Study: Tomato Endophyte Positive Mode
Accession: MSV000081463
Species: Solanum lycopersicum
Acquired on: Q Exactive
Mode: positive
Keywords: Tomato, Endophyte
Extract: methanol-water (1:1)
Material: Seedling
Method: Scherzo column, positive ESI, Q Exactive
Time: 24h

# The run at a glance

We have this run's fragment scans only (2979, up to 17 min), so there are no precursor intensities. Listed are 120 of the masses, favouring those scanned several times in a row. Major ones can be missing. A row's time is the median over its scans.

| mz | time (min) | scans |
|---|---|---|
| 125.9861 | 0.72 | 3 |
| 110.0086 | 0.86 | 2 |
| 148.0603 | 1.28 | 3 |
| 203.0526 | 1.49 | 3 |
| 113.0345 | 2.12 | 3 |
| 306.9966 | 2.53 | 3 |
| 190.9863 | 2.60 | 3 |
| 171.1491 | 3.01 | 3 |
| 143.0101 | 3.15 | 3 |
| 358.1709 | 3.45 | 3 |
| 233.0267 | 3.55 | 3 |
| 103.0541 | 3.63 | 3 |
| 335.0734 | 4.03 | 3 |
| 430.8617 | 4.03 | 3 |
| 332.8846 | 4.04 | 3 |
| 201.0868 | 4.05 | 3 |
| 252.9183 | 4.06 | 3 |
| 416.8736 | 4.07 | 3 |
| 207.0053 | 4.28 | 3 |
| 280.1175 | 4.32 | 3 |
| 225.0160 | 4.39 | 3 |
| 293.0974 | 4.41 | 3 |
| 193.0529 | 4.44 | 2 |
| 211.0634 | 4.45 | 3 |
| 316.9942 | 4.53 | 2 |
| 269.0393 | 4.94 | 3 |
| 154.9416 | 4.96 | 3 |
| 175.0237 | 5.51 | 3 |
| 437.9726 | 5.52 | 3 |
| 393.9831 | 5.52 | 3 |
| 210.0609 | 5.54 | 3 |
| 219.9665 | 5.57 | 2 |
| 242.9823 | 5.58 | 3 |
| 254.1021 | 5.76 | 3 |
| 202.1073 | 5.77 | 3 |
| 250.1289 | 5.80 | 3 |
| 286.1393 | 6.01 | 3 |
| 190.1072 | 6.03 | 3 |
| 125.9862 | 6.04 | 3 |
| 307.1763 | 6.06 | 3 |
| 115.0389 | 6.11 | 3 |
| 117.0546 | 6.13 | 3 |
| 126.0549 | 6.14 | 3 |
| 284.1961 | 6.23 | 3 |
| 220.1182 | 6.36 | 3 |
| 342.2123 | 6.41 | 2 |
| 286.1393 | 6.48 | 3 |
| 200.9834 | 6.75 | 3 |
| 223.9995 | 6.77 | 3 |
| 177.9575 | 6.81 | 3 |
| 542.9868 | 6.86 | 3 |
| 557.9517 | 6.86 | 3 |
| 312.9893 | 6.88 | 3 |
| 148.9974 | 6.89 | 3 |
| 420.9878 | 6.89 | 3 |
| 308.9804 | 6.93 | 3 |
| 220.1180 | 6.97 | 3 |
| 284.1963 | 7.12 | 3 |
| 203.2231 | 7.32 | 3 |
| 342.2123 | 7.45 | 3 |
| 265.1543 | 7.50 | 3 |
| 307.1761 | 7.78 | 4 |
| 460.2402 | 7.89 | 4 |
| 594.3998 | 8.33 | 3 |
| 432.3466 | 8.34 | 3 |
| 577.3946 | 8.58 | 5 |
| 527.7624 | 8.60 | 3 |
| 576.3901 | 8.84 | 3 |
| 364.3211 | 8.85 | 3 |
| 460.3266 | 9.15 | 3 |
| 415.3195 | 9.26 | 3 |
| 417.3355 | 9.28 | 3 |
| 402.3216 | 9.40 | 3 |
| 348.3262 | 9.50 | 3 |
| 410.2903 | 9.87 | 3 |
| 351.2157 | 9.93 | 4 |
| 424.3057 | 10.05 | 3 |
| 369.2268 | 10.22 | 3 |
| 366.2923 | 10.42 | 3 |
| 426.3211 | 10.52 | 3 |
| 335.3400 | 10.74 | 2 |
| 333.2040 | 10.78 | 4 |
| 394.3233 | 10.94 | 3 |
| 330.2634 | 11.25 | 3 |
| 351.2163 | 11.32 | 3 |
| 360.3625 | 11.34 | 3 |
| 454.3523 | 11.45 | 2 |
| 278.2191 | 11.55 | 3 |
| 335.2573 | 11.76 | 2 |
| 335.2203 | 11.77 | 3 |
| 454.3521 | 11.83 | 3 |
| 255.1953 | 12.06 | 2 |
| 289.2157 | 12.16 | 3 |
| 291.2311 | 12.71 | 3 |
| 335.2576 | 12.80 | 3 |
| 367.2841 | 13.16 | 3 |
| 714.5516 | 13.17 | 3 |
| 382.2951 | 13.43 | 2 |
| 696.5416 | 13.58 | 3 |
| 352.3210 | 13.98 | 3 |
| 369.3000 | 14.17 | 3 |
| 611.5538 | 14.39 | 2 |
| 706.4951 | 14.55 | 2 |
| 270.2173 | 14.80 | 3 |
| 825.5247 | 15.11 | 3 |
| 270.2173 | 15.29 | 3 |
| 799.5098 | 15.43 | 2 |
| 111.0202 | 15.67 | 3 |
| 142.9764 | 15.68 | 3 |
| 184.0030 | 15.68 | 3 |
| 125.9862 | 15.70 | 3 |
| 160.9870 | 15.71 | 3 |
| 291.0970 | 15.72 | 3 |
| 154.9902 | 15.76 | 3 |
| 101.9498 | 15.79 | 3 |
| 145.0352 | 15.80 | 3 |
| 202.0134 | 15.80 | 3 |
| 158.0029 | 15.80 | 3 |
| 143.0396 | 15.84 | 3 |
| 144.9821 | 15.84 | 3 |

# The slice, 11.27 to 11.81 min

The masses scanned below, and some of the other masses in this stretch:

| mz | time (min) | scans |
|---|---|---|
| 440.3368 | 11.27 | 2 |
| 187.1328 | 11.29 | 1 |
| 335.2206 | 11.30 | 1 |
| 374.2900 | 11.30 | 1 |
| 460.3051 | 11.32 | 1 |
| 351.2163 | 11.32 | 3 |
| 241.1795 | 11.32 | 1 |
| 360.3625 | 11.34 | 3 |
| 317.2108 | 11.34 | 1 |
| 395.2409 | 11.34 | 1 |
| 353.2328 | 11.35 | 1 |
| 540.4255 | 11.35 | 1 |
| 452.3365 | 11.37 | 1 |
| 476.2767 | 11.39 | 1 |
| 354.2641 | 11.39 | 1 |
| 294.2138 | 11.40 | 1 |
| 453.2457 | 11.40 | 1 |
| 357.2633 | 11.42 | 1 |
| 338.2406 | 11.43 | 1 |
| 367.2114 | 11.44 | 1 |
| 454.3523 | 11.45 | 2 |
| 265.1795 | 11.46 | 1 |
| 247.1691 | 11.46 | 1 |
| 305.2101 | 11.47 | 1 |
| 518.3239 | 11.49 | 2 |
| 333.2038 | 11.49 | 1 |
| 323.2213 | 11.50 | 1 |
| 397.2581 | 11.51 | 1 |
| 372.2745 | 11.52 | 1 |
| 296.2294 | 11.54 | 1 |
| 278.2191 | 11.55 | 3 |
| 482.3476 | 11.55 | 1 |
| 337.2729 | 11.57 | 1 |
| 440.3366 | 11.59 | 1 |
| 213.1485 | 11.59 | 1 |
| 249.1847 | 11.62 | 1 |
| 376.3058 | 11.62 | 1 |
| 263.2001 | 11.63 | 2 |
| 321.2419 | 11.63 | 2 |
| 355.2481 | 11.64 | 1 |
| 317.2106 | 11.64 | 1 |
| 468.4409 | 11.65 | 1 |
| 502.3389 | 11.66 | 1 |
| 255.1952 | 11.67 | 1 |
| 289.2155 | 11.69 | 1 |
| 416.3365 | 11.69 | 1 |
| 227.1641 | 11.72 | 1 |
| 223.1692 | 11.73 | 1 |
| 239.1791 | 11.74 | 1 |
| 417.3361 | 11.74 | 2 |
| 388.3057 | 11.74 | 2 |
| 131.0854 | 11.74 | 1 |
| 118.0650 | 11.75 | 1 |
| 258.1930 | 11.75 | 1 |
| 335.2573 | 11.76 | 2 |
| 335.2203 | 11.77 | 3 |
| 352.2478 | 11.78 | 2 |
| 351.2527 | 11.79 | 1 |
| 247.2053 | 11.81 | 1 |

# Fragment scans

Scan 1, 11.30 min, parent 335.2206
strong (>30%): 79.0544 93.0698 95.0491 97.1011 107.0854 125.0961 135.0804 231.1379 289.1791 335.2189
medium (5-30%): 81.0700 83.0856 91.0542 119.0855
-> Best ion formula, uncertain: C18H32NaO4+. A better scan would help confirm this. Estimated probability 0.72.
Peak assignments:
  79.0544 C6H7+
  81.0700 C6H9+
  83.0856 C6H11+
  91.0542 C7H7+
  93.0698 C7H9+
  95.0491 C6H7O+
  97.1011 C7H13+
  107.0854 C8H11+
  119.0855 C9H11+
  125.0961 C8H13O+
  135.0804 C9H11O+
  335.2189 precursor

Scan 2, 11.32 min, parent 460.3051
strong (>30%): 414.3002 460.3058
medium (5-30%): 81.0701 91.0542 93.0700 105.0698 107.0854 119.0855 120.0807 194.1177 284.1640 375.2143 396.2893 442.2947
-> Ion formula C27H42NO5+; adduct and structure open. Estimated probability 0.99.
Peak assignments:
  81.0701 C6H9+
  91.0542 C7H7+
  93.0700 C7H9+
  105.0698 C8H9+
  107.0854 C8H11+
  119.0855 C9H11+
  120.0807 C8H10N+
  194.1177 C11H16NO2+
  284.1640 C18H22NO2+ (C9H20O3 lost)
  396.2893 C26H38NO2+ (CH2O2 + H2O lost)
  414.3002 C26H40NO3+ (CH2O2 lost)
  442.2947 C27H40NO4+ (H2O lost)
  460.3058 precursor

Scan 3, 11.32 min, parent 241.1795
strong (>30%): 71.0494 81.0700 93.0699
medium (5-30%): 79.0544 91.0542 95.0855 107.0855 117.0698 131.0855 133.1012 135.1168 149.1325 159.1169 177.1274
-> C14H25O3+; most likely C14H24O3 as [M+H]+. No structure assigned. Estimated probability 0.87.
Structure candidates for C14H24O3 [M+H]+, most likely first:
  methyl 12-methoxydodeca-9,11-dienoate, COC=CC=CCCCCCCCC(=O)OC 0.21
  not listed 0.79
Peak assignments:
  71.0494 C4H7O+ (C10H18O2 lost)
  79.0544 C6H7+ (C8H18O3 lost)
  81.0700 C6H9+ (C8H16O3 lost)
  91.0542 C7H7+
  93.0699 C7H9+ (C7H16O3 lost)
  95.0855 C7H11+ (C7H14O3 lost)
  107.0855 C8H11+ (C6H14O3 lost)
  117.0698 C9H9+
  131.0855 C10H11+
  135.1168 C10H15+ (C4H10O3 lost)
  149.1325 C11H17+ (C3H8O3 lost)
  159.1169 C12H15+
  177.1274 C12H17O+

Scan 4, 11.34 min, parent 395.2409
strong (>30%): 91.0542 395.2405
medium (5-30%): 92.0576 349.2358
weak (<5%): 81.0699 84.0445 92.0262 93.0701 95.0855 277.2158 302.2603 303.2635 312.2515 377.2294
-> C20H36NaO6+; most likely C20H36O6 as [M+Na]+. No structure assigned. A better scan would help confirm this. Estimated probability 0.74.
Peak assignments:
  81.0699 C6H9+
  91.0542 C7H7+
  93.0701 C7H9+
  95.0855 C7H11+
  277.2158 C18H29O2+
  349.2358 C19H34NaO4+ (CH2O2 lost)
  377.2294 C20H34NaO5+ (H2O lost)
  395.2405 precursor

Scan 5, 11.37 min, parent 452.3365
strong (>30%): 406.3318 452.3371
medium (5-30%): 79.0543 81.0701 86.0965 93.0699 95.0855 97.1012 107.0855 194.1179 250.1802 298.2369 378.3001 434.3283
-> Ion formula C26H46NO5+; adduct and structure open. Estimated probability 0.99.
Peak assignments:
  79.0543 C6H7+
  81.0701 C6H9+
  86.0965 C5H12N+
  93.0699 C7H9+
  95.0855 C7H11+
  97.1012 C7H13+
  107.0855 C8H11+
  194.1179 C11H16NO2+
  250.1802 C15H24NO2+
  298.2369 C17H32NO3+ (C9H14O2 lost)
  378.3001 C23H40NO3+ (C3H6O2 lost)
  406.3318 C25H44NO3+ (CH2O2 lost)
  434.3283 C26H44NO4+ (H2O lost)
  452.3371 precursor

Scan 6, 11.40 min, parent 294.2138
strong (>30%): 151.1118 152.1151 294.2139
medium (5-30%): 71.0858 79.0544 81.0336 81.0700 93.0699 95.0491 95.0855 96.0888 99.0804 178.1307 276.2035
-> Ion formula C18H29O3+; adduct and structure open. The selected precursor is its M+1 isotope peak. Estimated probability 0.97.

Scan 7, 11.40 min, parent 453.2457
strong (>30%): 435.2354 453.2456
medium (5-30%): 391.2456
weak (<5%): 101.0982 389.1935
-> C22H38NaO8+; most likely C22H38O8 as [M+Na]+. No structure assigned. Estimated probability 0.82.
Peak assignments:
  391.2456 C21H36NaO5+ (CH2O3 lost)
  435.2354 C22H36NaO7+ (H2O lost)
  453.2456 precursor

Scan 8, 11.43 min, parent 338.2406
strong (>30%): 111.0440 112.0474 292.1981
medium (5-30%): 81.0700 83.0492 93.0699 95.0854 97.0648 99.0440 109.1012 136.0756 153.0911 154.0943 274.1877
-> Ion formula C20H33O4+; adduct and structure open. The selected precursor is its M+1 isotope peak. Estimated probability 0.96.

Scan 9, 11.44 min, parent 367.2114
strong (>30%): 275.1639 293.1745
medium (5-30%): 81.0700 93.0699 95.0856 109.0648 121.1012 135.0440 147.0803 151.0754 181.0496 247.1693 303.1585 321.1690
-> C20H31O6+; most likely C20H30O6 as [M+H]+. No structure assigned. Estimated probability 0.78.
Peak assignments:
  81.0700 C6H9+
  93.0699 C7H9+
  95.0856 C7H11+
  109.0648 C7H9O+
  121.1012 C9H13+
  135.0440 C8H7O2+
  147.0803 C10H11O+
  151.0754 C9H11O2+
  181.0496 C9H9O4+ (C11H22O2 lost)
  247.1693 C16H23O2+ (C4H8O4 lost)
  275.1639 C17H23O3+ (C3H8O3 lost)
  293.1745 C17H25O4+ (C3H6O2 lost)
  303.1585 C18H23O4+
  321.1690 C18H25O5+ (C2H6O lost)

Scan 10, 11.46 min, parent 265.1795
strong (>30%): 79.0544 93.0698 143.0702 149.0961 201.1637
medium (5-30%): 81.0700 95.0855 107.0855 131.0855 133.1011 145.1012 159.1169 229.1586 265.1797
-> Tentatively the lipid FA 16:4;O (C16H24O3, [M+H]+). Estimated probability 0.56.
Peak assignments:
  79.0544 C6H7+ (C10H18O3 lost)
  81.0700 C6H9+ (C10H16O3 lost)
  93.0698 C7H9+ (C9H16O3 lost)
  95.0855 C7H11+ (C9H14O3 lost)
  107.0855 C8H11+ (C8H14O3 lost)
  131.0855 C10H11+ (C6H14O3 lost)
  133.1011 C10H13+ (C6H12O3 lost)
  143.0702 C7H11O3+ (C9H14 lost)
  145.1012 C11H13+ (C5H12O3 lost)
  149.0961 C10H13O+ (C6H12O2 lost)
  159.1169 C12H15+ (C4H10O3 lost)
  201.1637 C15H21+ (CH2O2 + H2O lost)
  229.1586 C16H21O+ (2 H2O lost)
  265.1797 precursor

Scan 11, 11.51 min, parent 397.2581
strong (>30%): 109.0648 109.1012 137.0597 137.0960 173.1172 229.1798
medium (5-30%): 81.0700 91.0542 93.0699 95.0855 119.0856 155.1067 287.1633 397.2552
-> Ion formula C22H37O6+; adduct and structure open. Estimated probability 0.92.
Peak assignments:
  81.0700 C6H9+
  91.0542 C7H7+
  93.0699 C7H9+
  95.0855 C7H11+
  109.0648 C7H9O+
  109.1012 C8H13+
  119.0856 C9H11+
  137.0597 C8H9O2+
  137.0960 C9H13O+
  155.1067 C9H15O2+
  173.1172 C9H17O3+
  229.1798 C13H25O3+ (C9H12O3 lost)
  397.2552 precursor

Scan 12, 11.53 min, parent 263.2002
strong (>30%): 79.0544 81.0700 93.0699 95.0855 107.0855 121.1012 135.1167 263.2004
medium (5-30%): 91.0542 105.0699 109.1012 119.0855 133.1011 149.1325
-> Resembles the [M+H-H2O]+ spectrum of FA 18:3;O (m/z 277.2162); the precursor differs by -CH2. Ion formula C17H27O2+. The link is tentative.
Peak assignments:
  79.0544 C6H7+ (C11H20O2 lost)
  81.0700 C6H9+ (C11H18O2 lost)
  91.0542 C7H7+ (C10H20O2 lost)
  93.0699 C7H9+ (C10H18O2 lost)
  95.0855 C7H11+ (C10H16O2 lost)
  105.0699 C8H9+ (C9H18O2 lost)
  107.0855 C8H11+ (C9H16O2 lost)
  109.1012 C8H13+ (C9H14O2 lost)
  119.0855 C9H11+ (C8H16O2 lost)
  121.1012 C9H13+ (C8H14O2 lost)
  133.1011 C10H13+ (C7H14O2 lost)
  135.1167 C10H15+ (C7H12O2 lost)
  149.1325 C11H17+ (C6H10O2 lost)
  263.2004 precursor

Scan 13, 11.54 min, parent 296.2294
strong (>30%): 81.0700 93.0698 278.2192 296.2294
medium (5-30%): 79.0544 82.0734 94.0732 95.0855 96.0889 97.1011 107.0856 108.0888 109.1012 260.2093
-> Ion formula C18H31O3+; adduct and structure open. The selected precursor is its M+1 isotope peak.

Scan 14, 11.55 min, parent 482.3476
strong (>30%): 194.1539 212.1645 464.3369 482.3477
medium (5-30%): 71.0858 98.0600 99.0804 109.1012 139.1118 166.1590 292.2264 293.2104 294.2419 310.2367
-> Ion C27H48NO6+; neutral C27H47NO6, RDBE 5; structure open.
Peak assignments:
  71.0858 C5H11+
  98.0600 C5H8NO+
  99.0804 C6H11O+
  109.1012 C8H13+
  139.1118 C9H15O+
  166.1590 C11H20N+
  194.1539 C12H20NO+
  212.1645 C12H22NO2+
  292.2264 C18H30NO2+ (C9H18O4 lost)
  293.2104 C18H29O3+ (C9H19NO3 lost)
  294.2419 C18H32NO2+ (C9H16O4 lost)
  310.2367 C18H32NO3+ (C9H16O3 lost)
  464.3369 C27H46NO5+ (H2O lost)
  482.3477 precursor

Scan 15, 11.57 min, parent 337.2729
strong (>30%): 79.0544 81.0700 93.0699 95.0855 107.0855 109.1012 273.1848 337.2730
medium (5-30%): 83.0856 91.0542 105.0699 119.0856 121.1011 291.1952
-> Tentatively the lipid MG 18:2 (C21H38O4, [M+H-H2O]+). Estimated probability 0.56.
Peak assignments:
  79.0544 C6H7+
  81.0700 C6H9+
  83.0856 C6H11+
  91.0542 C7H7+
  93.0699 C7H9+
  95.0855 C7H11+
  105.0699 C8H9+
  107.0855 C8H11+
  109.1012 C8H13+
  119.0856 C9H11+
  121.1011 C9H13+
  337.2730 precursor

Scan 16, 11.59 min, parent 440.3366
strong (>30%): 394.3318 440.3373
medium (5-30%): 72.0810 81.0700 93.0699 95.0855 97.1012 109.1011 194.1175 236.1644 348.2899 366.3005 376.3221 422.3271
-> Ion formula C25H46NO5+; adduct and structure open. Estimated probability 0.97.
Peak assignments:
  72.0810 C4H10N+
  81.0700 C6H9+
  93.0699 C7H9+
  95.0855 C7H11+
  97.1012 C7H13+
  109.1011 C8H13+
  194.1175 C11H16NO2+
  236.1644 C14H22NO2+
  348.2899 C22H38NO2+ (C3H8O3 lost)
  366.3005 C22H40NO3+ (C3H6O2 lost)
  376.3221 C24H42NO2+ (CH2O2 + H2O lost)
  394.3318 C24H44NO3+ (CH2O2 lost)
  422.3271 C25H44NO4+ (H2O lost)
  440.3373 precursor

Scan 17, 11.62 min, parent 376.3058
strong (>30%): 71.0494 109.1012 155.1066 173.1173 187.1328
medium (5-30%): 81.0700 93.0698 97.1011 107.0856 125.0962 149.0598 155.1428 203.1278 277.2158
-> C20H42NO5+; most likely C20H38O5 as [M+NH4]+. No structure assigned. Estimated probability 0.94. Class: Fatty Acyls.
Peak assignments:
  71.0494 C4H7O+
  81.0700 C6H9+
  93.0698 C7H9+
  97.1011 C7H13+
  107.0856 C8H11+
  109.1012 C8H13+
  125.0962 C8H13O+
  149.0598 C9H9O2+
  155.1066 C9H15O2+
  155.1428 C10H19O+
  173.1173 C9H17O3+
  187.1328 C10H19O3+ (C10H23NO2 lost)
  203.1278 C10H19O4+ (C10H23NO lost)
  277.2158 C18H29O2+

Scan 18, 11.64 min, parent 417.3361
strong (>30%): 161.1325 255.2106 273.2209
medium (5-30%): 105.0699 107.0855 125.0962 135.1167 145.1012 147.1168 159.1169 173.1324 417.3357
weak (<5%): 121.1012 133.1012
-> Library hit: Tigogenin; C27H44O3; [M+H]+; CC1CCC2(OC1)OC1CC3C4CCC5CC(O)CCC5(C)C4CCC3(C)C1C2C. Stereochemistry is not determined. Compound class: Lipids and lipid-like molecules > Prenol lipids.
Peak assignments:
  105.0699 C8H9+
  107.0855 C8H11+
  121.1012 C9H13+
  125.0962 C8H13O+
  133.1012 C10H13+
  135.1167 C10H15+
  145.1012 C11H13+
  147.1168 C11H15+
  159.1169 C12H15+
  161.1325 C12H17+
  173.1324 C13H17+
  255.2106 C19H27+ (C8H18O3 lost)
  273.2209 C19H29O+ (C8H16O2 lost)
  417.3357 precursor

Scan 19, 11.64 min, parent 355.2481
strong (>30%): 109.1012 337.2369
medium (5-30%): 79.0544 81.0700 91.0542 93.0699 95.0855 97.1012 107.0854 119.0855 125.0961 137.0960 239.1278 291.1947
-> Ion formula C20H35O5+; adduct and structure open. Estimated probability 0.91.
Peak assignments:
  79.0544 C6H7+
  81.0700 C6H9+
  91.0542 C7H7+
  93.0699 C7H9+
  95.0855 C7H11+
  97.1012 C7H13+
  107.0854 C8H11+
  109.1012 C8H13+
  119.0855 C9H11+
  125.0961 C8H13O+
  137.0960 C9H13O+
  239.1278 C13H19O4+ (C7H16O lost)
  291.1947 C18H27O3+
  337.2369 C20H33O4+ (H2O lost)

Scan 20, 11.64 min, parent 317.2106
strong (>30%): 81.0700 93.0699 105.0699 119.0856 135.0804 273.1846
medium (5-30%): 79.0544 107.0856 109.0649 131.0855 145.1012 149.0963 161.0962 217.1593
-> Ion formula C20H29O3+; adduct and structure open. Estimated probability 1.00.
Peak assignments:
  79.0544 C6H7+
  81.0700 C6H9+
  93.0699 C7H9+
  105.0699 C8H9+
  107.0856 C8H11+
  109.0649 C7H9O+
  119.0856 C9H11+ (C11H18O3 lost)
  131.0855 C10H11+ (C10H18O3 lost)
  135.0804 C9H11O+ (C11H18O2 lost)
  145.1012 C11H13+ (C9H16O3 lost)
  149.0963 C10H13O+ (C10H16O2 lost)
  161.0962 C11H13O+ (C9H16O2 lost)
  217.1593 C15H21O+ (C5H8O2 lost)
  273.1846 C18H25O2+ (C2H4O lost)

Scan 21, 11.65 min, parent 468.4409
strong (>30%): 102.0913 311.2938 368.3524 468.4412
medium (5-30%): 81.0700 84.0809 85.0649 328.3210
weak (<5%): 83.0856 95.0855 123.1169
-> Likely CCCCCCCCCCCCCCCCCC(=O)OCCN1C(C)(C)CC(O)CC1(C)C or a close isomer (C29H57NO3, [M+H]+). Estimated probability 0.71. Class: Fatty Acyls.
Peak assignments:
  81.0700 C6H9+
  83.0856 C6H11+
  84.0809 C5H10N+
  85.0649 C5H9O+
  95.0855 C7H11+
  102.0913 C5H12NO+
  123.1169 C9H15+
  311.2938 C20H39O2+ (C9H19NO lost)
  328.3210 C20H42NO2+ (C9H16O lost)
  368.3524 C23H46NO2+ (C6H12O lost)
  468.4412 precursor

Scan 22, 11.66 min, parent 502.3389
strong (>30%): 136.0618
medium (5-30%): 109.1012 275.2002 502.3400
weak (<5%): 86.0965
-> Best ion formula, uncertain: C27H44N5O4+. Estimated probability 0.66.
Peak assignments:
  86.0965 C5H12N+
  109.1012 C8H13+
  136.0618 C5H6N5+
  275.2002 C18H27O2+
  502.3400 precursor

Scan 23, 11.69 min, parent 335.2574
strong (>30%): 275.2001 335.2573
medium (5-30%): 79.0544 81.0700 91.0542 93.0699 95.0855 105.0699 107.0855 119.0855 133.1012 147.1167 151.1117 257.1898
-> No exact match. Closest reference: FA 18:2;O3 ([M+H-2H2O]+ 293.2111), shifted by +42.0470 (+C3H6). Ion formula C21H35O3+. Likely change: C3H6 more (longer chain). The formula is firmer than the structure.
Peak assignments:
  79.0544 C6H7+
  81.0700 C6H9+
  91.0542 C7H7+
  93.0699 C7H9+
  95.0855 C7H11+
  105.0699 C8H9+
  107.0855 C8H11+
  119.0855 C9H11+
  133.1012 C10H13+
  147.1167 C11H15+ (C10H20O3 lost)
  151.1117 C10H15O+ (C11H20O2 lost)
  257.1898 C18H25O+
  275.2001 C18H27O2+ (C3H8O lost)
  335.2573 precursor

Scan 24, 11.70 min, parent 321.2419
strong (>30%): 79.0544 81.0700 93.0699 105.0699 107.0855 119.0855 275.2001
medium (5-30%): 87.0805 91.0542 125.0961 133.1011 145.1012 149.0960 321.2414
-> Tentatively the lipid FA 18:4;O ethyl ester (C20H32O3, [M+H]+). Estimated probability 0.69.
Peak assignments:
  79.0544 C6H7+
  81.0700 C6H9+
  87.0805 C5H11O+
  91.0542 C7H7+
  93.0699 C7H9+
  105.0699 C8H9+
  107.0855 C8H11+
  119.0855 C9H11+
  125.0961 C8H13O+ (C12H20O2 lost)
  133.1011 C10H13+ (C10H20O3 lost)
  145.1012 C11H13+ (C9H20O3 lost)
  149.0960 C10H13O+ (C10H20O2 lost)
  275.2001 C18H27O2+ (C2H6O lost)
  321.2414 precursor

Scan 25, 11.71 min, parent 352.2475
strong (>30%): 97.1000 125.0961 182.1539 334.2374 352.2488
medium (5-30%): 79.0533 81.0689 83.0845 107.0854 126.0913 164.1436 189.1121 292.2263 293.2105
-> Ion formula C20H34NO4+; adduct and structure open. Estimated probability 0.99.
Peak assignments:
  79.0533 C6H7+
  81.0689 C6H9+
  83.0845 C6H11+
  107.0854 C8H11+
  125.0961 C8H13O+
  126.0913 C7H12NO+
  164.1436 C11H18N+ (C9H16O4 lost)
  182.1539 C11H20NO+ (C9H14O3 lost)
  189.1121 C9H17O4+ (C11H17N lost)
  292.2263 C18H30NO2+ (C2H4O2 lost)
  293.2105 C18H29O3+ (C2H5NO lost)
  334.2374 C20H32NO3+ (H2O lost)
  352.2488 precursor

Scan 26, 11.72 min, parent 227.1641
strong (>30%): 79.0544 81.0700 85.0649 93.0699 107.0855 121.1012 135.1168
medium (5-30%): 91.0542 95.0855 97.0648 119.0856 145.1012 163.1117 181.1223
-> Ion formula C13H23O3+; adduct and structure open. Estimated probability 1.00.
Peak assignments:
  79.0544 C6H7+ (C7H16O3 lost)
  81.0700 C6H9+ (C7H14O3 lost)
  85.0649 C5H9O+ (C8H14O2 lost)
  91.0542 C7H7+
  93.0699 C7H9+ (C6H14O3 lost)
  95.0855 C7H11+ (C6H12O3 lost)
  97.0648 C6H9O+ (C7H14O2 lost)
  107.0855 C8H11+ (C5H12O3 lost)
  119.0856 C9H11+
  121.1012 C9H13+ (C4H10O3 lost)
  135.1168 C10H15+ (C3H8O3 lost)
  145.1012 C11H13+
  163.1117 C11H15O+
  181.1223 C11H17O2+ (C2H6O lost)

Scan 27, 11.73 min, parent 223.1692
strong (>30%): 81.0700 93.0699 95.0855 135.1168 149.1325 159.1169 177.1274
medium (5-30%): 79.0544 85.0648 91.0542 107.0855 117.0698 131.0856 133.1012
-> Ion formula C14H23O2+; adduct and structure open. Estimated probability 1.00.
Peak assignments:
  79.0544 C6H7+ (C8H16O2 lost)
  81.0700 C6H9+ (C8H14O2 lost)
  85.0648 C5H9O+ (C9H14O lost)
  91.0542 C7H7+ (C7H16O2 lost)
  93.0699 C7H9+ (C7H14O2 lost)
  95.0855 C7H11+ (C7H12O2 lost)
  107.0855 C8H11+ (C6H12O2 lost)
  117.0698 C9H9+
  133.1012 C10H13+ (C4H10O2 lost)
  135.1168 C10H15+ (C4H8O2 lost)
  149.1325 C11H17+ (C3H6O2 lost)
  159.1169 C12H15+
  177.1274 C12H17O+ (C2H6O lost)

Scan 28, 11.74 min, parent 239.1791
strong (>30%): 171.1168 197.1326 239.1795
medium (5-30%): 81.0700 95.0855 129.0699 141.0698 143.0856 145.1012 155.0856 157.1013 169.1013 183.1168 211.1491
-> Ion formula C18H23+; adduct and structure open. Estimated probability 0.96.
Peak assignments:
  81.0700 C6H9+ (C12H14 lost)
  95.0855 C7H11+ (C11H12 lost)
  129.0699 C10H9+ (C8H14 lost)
  141.0698 C11H9+ (C7H14 lost)
  143.0856 C11H11+ (C7H12 lost)
  145.1012 C11H13+ (C7H10 lost)
  155.0856 C12H11+ (C6H12 lost)
  157.1013 C12H13+ (C6H10 lost)
  169.1013 C13H13+ (C5H10 lost)
  171.1168 C13H15+ (C5H8 lost)
  183.1168 C14H15+ (C4H8 lost)
  197.1326 C15H17+ (C3H6 lost)
  211.1491 C16H19+ (C2H4 lost)
  239.1795 precursor

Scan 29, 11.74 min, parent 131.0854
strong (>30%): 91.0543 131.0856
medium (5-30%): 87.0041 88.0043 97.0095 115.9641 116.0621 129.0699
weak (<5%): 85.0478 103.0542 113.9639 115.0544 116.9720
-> Best ion formula, uncertain: C10H11+.

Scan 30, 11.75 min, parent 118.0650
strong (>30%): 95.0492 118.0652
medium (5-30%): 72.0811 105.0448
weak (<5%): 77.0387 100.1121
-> Best ion formula, uncertain: C8H8N+. A better scan would help confirm this.

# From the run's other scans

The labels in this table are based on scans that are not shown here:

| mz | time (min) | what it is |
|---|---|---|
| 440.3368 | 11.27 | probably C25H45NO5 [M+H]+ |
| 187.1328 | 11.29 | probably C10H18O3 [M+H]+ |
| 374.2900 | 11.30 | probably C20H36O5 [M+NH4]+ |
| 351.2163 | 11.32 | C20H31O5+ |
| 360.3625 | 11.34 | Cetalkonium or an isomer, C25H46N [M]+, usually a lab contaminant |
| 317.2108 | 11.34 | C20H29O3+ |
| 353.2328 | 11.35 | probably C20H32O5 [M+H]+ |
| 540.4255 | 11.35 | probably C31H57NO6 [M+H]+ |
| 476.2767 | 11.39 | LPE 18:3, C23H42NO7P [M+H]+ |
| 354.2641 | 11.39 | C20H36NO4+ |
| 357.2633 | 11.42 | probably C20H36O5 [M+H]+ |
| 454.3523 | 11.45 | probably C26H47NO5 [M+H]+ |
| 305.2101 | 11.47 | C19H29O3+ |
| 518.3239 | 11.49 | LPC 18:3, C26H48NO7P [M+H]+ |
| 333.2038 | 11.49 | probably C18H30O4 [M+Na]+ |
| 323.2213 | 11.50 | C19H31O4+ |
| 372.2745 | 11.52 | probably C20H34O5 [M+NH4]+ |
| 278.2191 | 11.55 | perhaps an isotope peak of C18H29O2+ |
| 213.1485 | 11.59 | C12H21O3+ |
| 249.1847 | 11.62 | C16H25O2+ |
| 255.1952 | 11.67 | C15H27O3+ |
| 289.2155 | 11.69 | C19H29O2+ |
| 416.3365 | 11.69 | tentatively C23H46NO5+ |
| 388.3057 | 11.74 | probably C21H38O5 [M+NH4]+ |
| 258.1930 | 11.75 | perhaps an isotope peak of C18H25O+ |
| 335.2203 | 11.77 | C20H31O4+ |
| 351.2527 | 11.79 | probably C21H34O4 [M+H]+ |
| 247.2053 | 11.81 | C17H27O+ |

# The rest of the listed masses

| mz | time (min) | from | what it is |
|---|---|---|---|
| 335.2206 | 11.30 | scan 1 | tentatively C18H32NaO4+ |
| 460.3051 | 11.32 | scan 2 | C27H42NO5+ |
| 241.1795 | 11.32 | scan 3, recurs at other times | probably C14H24O3 [M+H]+ (perhaps background, or a peak's tail) |
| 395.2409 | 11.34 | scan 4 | probably C20H36O6 [M+Na]+ |
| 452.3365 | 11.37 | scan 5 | C26H46NO5+ |
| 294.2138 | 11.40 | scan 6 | perhaps an isotope peak of C18H29O3+ |
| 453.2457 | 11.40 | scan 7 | probably C22H38O8 [M+Na]+ |
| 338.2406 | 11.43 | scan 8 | perhaps an isotope peak of C20H33O4+ |
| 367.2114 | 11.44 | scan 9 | probably C20H30O6 [M+H]+ |
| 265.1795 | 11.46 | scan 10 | tentatively FA 16:4;O, C16H24O3 [M+H]+ |
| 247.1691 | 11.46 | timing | probably [M+H-H2O]+ of the molecule that gives 265.1795 (tentatively FA 16:4;O) |
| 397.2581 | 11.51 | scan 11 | C22H37O6+ |
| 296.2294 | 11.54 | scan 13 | perhaps an isotope peak of C18H31O3+ |
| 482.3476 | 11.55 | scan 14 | C27H48NO6+ |
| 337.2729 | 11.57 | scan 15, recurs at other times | tentatively MG 18:2, C21H38O4 [M+H-H2O]+ (perhaps background, or a peak's tail) |
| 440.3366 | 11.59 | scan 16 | C25H46NO5+ |
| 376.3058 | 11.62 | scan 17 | probably C20H38O5 [M+NH4]+ |
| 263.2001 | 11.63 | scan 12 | C17H27O2+ |
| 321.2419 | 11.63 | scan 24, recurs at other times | tentatively FA 18:4;O ethyl ester, C20H32O3 [M+H]+ (perhaps background, or a peak's tail) |
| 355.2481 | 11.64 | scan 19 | C20H35O5+ |
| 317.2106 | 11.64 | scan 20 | C20H29O3+ |
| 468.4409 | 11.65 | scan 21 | likely CCCCCCCCCCCCCCCCCC(=O)OCCN1C(C)(C)CC(O)CC1(C)C or an isomer, C29H57NO3 [M+H]+, usually a lab contaminant |
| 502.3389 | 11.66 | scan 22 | tentatively C27H44N5O4+ |
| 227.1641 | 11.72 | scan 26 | C13H23O3+ |
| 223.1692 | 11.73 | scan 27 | C14H23O2+ |
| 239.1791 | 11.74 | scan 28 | C18H23+ |
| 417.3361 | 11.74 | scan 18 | putatively Tigogenin, C27H44O3 [M+H]+ |
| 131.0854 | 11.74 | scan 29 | tentatively C10H11+ |
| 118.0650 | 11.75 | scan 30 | tentatively C8H8N+ |
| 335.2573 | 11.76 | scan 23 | C21H35O3+ |
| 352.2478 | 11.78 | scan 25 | C20H34NO4+ |

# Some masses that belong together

- At 11.46 min, 2 masses probably come from one molecule, tentatively FA 16:4;O (C16H24O3): 265.1795 [M+H]+ and 247.1691 [M+H-H2O]+.